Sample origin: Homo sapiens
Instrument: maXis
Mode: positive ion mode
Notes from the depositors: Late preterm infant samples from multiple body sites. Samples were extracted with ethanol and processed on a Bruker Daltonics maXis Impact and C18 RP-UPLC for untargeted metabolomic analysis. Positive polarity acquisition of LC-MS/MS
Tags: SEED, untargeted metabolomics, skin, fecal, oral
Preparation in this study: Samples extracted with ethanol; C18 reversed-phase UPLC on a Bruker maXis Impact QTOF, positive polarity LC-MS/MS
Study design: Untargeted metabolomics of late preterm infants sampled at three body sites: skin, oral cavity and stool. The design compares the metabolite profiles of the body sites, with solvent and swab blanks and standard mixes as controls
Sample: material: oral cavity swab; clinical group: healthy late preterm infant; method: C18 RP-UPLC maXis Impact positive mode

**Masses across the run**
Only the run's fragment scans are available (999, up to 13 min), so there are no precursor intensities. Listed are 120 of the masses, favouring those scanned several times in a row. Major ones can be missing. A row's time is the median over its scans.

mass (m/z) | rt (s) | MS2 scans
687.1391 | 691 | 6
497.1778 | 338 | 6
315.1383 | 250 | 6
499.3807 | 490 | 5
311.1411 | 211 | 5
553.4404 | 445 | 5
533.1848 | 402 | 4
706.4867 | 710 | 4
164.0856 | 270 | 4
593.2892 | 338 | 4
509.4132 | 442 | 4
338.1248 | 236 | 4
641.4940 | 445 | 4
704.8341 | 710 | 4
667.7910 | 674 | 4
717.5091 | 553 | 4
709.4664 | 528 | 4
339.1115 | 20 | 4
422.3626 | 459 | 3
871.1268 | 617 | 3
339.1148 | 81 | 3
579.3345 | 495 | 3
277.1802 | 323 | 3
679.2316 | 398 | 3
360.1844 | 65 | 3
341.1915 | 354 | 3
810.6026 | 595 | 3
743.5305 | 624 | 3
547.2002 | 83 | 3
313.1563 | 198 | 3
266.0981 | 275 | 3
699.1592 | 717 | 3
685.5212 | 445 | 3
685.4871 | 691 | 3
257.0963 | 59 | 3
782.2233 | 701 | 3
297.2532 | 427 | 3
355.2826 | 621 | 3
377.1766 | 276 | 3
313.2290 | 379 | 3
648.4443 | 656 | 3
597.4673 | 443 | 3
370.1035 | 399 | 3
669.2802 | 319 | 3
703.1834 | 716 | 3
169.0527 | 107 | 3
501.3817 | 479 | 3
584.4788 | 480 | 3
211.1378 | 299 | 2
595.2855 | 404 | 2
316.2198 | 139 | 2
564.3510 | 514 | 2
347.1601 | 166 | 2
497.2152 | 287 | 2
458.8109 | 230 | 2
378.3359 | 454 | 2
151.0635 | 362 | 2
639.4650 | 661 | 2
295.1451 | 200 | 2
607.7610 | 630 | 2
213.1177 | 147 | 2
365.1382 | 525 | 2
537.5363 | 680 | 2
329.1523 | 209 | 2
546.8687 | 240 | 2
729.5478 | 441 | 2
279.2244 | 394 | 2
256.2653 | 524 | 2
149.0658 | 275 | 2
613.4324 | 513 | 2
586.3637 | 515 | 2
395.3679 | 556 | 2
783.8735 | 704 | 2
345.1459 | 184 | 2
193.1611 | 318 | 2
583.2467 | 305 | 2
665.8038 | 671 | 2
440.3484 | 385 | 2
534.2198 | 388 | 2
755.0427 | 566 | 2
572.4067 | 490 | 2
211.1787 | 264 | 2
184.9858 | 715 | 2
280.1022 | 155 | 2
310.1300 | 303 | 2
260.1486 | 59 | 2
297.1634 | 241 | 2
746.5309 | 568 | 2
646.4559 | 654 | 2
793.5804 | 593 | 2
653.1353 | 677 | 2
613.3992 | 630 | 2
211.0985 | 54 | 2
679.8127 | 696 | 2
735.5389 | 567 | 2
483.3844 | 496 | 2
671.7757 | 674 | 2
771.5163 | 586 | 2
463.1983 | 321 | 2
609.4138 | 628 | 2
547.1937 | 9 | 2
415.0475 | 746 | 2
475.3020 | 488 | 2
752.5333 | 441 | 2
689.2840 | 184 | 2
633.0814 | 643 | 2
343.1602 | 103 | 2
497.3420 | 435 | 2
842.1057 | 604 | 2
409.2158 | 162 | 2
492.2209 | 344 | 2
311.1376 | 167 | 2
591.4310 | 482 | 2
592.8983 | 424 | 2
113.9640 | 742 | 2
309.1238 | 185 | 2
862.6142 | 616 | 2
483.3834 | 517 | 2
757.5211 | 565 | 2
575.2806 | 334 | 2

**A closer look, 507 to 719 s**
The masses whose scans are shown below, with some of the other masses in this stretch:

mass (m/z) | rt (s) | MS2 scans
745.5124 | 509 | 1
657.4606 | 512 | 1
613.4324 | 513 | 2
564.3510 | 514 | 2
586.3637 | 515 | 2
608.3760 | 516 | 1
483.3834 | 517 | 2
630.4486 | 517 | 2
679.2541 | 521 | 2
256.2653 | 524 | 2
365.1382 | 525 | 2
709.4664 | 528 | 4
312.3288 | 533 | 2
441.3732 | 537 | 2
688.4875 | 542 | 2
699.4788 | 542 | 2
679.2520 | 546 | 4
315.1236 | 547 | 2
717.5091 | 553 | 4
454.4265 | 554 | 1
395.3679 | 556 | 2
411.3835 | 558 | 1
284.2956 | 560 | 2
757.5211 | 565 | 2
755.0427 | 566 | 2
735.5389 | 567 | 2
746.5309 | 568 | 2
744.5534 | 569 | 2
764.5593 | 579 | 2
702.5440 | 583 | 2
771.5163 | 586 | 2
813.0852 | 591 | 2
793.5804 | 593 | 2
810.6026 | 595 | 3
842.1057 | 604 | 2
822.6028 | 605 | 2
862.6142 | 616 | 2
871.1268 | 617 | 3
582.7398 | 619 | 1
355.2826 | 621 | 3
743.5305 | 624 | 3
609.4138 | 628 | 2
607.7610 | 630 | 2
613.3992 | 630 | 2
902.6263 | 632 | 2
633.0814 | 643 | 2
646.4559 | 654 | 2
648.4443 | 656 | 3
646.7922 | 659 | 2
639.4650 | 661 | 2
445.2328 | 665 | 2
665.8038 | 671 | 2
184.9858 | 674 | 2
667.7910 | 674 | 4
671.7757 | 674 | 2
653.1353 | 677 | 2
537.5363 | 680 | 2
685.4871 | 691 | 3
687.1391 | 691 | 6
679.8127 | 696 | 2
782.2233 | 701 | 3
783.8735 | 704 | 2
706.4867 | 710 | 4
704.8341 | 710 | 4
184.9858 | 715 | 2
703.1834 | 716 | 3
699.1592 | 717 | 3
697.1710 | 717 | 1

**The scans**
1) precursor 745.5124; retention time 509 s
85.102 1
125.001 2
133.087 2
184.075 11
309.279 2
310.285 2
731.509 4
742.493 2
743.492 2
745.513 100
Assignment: Fragments with one fitting formula: 85.102 C6H13+.

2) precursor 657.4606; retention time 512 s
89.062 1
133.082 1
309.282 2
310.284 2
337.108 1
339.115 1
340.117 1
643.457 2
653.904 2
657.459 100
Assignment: Ion formula probably C34H66NaO10+. This scan alone may not settle the call.

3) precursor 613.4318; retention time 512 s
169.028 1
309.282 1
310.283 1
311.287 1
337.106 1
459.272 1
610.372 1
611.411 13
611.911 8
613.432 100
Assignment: Ion formula C32H62NaO9+; adduct and structure open. This ion alone may not settle the call.

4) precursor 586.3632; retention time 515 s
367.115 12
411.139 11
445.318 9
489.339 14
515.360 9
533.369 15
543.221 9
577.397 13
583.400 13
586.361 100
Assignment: Not annotated.

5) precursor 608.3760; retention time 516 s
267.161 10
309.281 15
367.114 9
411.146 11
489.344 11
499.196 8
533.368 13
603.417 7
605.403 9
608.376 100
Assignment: Unassigned.

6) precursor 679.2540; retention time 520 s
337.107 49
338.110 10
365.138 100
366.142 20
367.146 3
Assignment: Tentative formulas, best first: C40H39O10+, score 0.12.

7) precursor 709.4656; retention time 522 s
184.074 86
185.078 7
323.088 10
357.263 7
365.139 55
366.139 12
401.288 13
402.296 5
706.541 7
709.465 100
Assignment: Ion formula probably C37H71KN2O6P+. This ion alone may not settle the call.

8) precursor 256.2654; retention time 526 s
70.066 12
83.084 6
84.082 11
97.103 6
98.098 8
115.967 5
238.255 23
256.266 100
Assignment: Ion C16H34NO+, likely [M+H]+ of C16H33NO; structure open.
Assigned peaks: 70.066 = C4H8N+ | 83.084 = C6H11+ | 84.082 = C5H10N+ | 98.098 = C6H12N+ | 238.255 = C16H32N+ | 256.266 = C16H34NO+ precursor

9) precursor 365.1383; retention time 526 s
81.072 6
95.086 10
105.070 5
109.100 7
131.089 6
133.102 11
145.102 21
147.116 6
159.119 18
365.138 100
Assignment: Ion formula probably C22H21O5+.
Assigned peaks: 81.072 = C6H9+ | 95.086 = C7H11+ | 105.070 = C8H9+ | 109.100 = C8H13+ | 133.102 = C10H13+ | 145.102 = C11H13+ | 147.116 = C11H15+ | 159.119 = C12H15+ | 365.138 = C22H21O5+ precursor

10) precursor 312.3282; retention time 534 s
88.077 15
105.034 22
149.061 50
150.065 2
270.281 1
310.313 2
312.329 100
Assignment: Ion formula C20H42NO+; adduct and structure open. This scan alone may not settle the call.

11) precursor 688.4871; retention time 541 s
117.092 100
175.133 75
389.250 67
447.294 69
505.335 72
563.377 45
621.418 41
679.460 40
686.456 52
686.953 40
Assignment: Tentative formulas, best first: C35H72NNaO8P+, score 0.30; C37H71NO8P+, score 0.10.

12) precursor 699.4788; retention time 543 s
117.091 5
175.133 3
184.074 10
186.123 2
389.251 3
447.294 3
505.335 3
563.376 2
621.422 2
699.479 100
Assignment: Ion formula probably C38H69NO8P+. What was isolated is the M+1 isotope of that ion.

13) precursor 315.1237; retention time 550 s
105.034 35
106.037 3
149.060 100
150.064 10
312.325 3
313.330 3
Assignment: Likely Diethylene glycol dibenzoate, O=C(OCCOCCOC(=O)c1ccccc1)c1ccccc1 or a close isomer (C18H18O5, [M+H]+).
Assigned peaks: 105.034 = C7H5O+ | 149.060 = C9H9O2+
Chance of each structure for C18H18O5 [M+H]+: Diethylene glycol dibenzoate, O=C(OCCOCCOC(=O)c1ccccc1)c1ccccc1, p=0.42 | not listed, p=0.58

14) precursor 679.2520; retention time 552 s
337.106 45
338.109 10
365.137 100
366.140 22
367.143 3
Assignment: Tentative formulas, best first: C40H39O10+, score 0.20.

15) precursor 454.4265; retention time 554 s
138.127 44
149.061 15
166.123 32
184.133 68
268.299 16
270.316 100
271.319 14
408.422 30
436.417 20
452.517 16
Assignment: Tentatively 10-(octadecylamino)-10-oxodecanoic acid, CCCCCCCCCCCCCCCCCCNC(=O)CCCCCCCCC(=O)O or a related isomer (C28H55NO3, [M+H]+). Class: Fatty Acyls. This scan alone may not settle the call.
Assigned peaks: 138.127 = C9H16N+ | 166.123 = C10H16NO+ | 184.133 = C10H18NO2+ | 268.299 = C18H38N+ | 270.316 = C18H40N+ | 408.422 = C27H54NO+ | 436.417 = C28H54NO2+

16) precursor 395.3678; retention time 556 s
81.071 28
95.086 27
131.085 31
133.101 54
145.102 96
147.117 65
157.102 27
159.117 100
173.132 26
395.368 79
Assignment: Ion formula probably C29H47+. Class: Steroids and steroid derivatives.
Assigned peaks: 81.071 = C6H9+ | 95.086 = C7H11+ | 131.085 = C10H11+ | 133.101 = C10H13+ | 145.102 = C11H13+ | 147.117 = C11H15+ | 157.102 = C12H13+ | 159.117 = C12H15+ | 173.132 = C13H17+ | 395.368 = C29H47+ precursor
Chance of each structure: Ikshusterol, CCC(CCC(C)C1CCC2C3C(O)C=C4CC(O)CCC4(C)C3CCC12C)C(C)C as [M+H-2H2O]+, p=0.19 | Stigmast-4-ene-3,6-diol, CCC(CCC(C)C1CCC2C3CC(O)C4=CC(O)CCC4(C)C3CCC12C)C(C)C as [M+H-2H2O]+, p=0.04 | CCC(CCC(C)C1CCC2C3C=CC4=CC=CCC4(C)C3CCC12C)C(C)C as [M+H]+, p=0.04 | not listed, p=0.73

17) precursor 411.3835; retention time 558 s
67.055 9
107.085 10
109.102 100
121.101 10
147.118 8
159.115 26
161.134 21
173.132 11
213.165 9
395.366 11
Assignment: Ion C26H51O3+, likely [M+H]+ of C26H50O3; structure open. This scan alone may not settle the call.
Assigned peaks: 67.055 = C5H7+ | 107.085 = C8H11+ | 109.102 = C8H13+ | 121.101 = C9H13+ | 147.118 = C11H15+ | 161.134 = C12H17+ | 173.132 = C13H17+

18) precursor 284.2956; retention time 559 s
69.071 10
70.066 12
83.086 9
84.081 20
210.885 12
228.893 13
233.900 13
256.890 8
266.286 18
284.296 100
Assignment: Ion C18H38NO+, likely [M+H]+ of C18H37NO; structure open.
Assigned peaks: 69.071 = C5H9+ | 70.066 = C4H8N+ | 83.086 = C6H11+ | 84.081 = C5H10N+ | 266.286 = C18H36N+ | 284.296 = C18H38NO+ precursor

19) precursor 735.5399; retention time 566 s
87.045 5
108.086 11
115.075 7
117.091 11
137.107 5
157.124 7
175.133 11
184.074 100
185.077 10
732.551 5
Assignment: Ion formula C42H76N2O6P+; adduct and structure open.
Assigned peaks: 87.045 = C4H7O2+ | 115.075 = C6H11O2+ | 117.091 = C6H13O2+ | 157.124 = C9H17O2+ | 175.133 = C9H19O3+ | 184.074 = C5H15NO4P+

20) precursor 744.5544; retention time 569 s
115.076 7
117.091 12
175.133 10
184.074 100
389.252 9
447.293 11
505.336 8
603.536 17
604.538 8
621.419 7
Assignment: Ion formula C41H79NO8P+; adduct and structure open. Class: Glycerophospholipids.
Assigned peaks: 115.076 = C6H11O2+ | 117.091 = C6H13O2+ | 175.133 = C9H19O3+ | 184.074 = C5H15NO4P+ | 505.336 = C26H50O7P+ | 603.536 = C39H71O4+

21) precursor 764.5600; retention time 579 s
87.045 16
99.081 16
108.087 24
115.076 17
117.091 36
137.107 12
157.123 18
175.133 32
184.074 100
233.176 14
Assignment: ether phosphatidylcholine; PC O-36:6; C44H78NO7P; [M+H]+.
Assigned peaks: 87.045 = C4H7O2+ | 99.081 = C6H11O+ | 115.076 = C6H11O2+ | 117.091 = C6H13O2+ | 157.123 = C9H17O2+ | 175.133 = C9H19O3+ | 184.074 = C5H15NO4P+ | 233.176 = C12H25O4+

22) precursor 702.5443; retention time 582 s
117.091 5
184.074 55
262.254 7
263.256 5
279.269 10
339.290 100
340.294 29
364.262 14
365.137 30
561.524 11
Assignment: Ion formula C39H77NO7P+; adduct and structure open. Class: Glycerophospholipids.
Assigned peaks: 117.091 = C6H13O2+ | 262.254 = C18H32N+ | 279.269 = C19H35O+ | 339.290 = C21H39O3+ | 561.524 = C37H69O3+

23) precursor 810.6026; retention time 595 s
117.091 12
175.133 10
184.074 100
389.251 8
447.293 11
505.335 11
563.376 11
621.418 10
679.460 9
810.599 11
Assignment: [M+H]+ of PC 38:4, C46H84NO8P (rule-based lipid annotation).
Assigned peaks: 117.091 = C6H13O2+ | 175.133 = C9H19O3+ | 505.335 = C26H50O7P+ | 563.376 = C29H56O8P+ | 810.599 = C46H85NO8P+ precursor

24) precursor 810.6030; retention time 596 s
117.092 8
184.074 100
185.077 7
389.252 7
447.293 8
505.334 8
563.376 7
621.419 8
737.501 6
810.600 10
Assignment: phosphatidylcholine; PC 38:4; C46H84NO8P; [M+H]+.
Assigned peaks: 117.092 = C6H13O2+ | 184.074 = C5H15NO4P+ | 505.334 = C26H50O7P+ | 563.376 = C29H56O8P+ | 810.600 = C46H85NO8P+ precursor

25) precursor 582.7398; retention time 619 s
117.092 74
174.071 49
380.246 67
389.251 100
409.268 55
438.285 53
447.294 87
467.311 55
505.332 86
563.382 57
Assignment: Unknown.

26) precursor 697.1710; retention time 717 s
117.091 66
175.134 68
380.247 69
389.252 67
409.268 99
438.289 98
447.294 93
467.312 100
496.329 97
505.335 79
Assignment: Unassigned.

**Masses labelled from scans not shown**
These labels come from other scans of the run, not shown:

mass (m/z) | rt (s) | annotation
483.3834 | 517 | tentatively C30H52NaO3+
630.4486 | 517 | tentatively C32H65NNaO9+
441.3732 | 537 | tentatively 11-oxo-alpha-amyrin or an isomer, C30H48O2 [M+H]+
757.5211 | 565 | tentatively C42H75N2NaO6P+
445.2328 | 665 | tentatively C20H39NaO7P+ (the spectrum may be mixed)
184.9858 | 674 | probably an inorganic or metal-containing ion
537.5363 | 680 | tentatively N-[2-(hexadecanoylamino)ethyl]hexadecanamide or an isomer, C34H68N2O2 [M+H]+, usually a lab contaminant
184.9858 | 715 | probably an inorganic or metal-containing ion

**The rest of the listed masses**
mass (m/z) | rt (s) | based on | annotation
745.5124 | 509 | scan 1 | unknown
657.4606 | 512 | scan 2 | tentatively C34H66NaO10+
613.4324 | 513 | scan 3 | probably C32H62NaO9+
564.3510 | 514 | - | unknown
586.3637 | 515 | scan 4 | unknown
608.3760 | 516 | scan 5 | unknown
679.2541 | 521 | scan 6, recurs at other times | unknown (perhaps background, or a peak's tail)
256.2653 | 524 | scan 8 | probably C16H33NO [M+H]+
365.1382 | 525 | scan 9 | tentatively C22H21O5+
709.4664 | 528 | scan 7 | tentatively C37H71KN2O6P+
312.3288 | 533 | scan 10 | probably C20H42NO+
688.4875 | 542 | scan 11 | unknown
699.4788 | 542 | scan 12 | perhaps an isotope peak of C38H69NO8P+
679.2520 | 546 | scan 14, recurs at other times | unknown (perhaps background, or a peak's tail)
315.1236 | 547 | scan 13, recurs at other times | likely Diethylene glycol dibenzoate or an isomer, C18H18O5 [M+H]+, usually a lab contaminant (perhaps background, or a peak's tail)
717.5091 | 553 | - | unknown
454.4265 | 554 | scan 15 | tentatively 10-(octadecylamino)-10-oxodecanoic acid or an isomer, C28H55NO3 [M+H]+, usually a lab contaminant
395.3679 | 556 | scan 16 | tentatively C29H47+
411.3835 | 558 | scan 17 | probably C26H50O3 [M+H]+
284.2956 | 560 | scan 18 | probably C18H37NO [M+H]+
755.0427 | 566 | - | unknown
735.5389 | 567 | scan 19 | C42H76N2O6P+
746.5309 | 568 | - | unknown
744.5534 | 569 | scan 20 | C41H79NO8P+
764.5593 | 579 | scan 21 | PC O-36:6, C44H78NO7P [M+H]+
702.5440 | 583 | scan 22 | C39H77NO7P+
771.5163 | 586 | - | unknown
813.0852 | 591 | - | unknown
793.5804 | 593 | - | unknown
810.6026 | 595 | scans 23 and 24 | PC 38:4, C46H84NO8P [M+H]+
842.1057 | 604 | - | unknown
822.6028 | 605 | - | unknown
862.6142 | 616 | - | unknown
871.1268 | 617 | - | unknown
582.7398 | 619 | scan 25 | unknown
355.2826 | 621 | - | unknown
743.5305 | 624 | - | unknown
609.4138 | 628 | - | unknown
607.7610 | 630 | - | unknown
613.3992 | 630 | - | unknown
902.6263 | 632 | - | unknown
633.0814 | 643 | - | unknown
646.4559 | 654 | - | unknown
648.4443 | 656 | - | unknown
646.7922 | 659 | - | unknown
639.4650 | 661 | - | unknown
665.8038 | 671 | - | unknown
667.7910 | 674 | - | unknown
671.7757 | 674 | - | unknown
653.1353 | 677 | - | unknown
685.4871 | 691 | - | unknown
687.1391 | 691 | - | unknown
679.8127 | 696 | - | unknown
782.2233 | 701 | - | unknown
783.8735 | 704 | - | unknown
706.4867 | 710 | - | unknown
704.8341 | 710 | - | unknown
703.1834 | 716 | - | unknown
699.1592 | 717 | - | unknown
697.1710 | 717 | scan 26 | unknown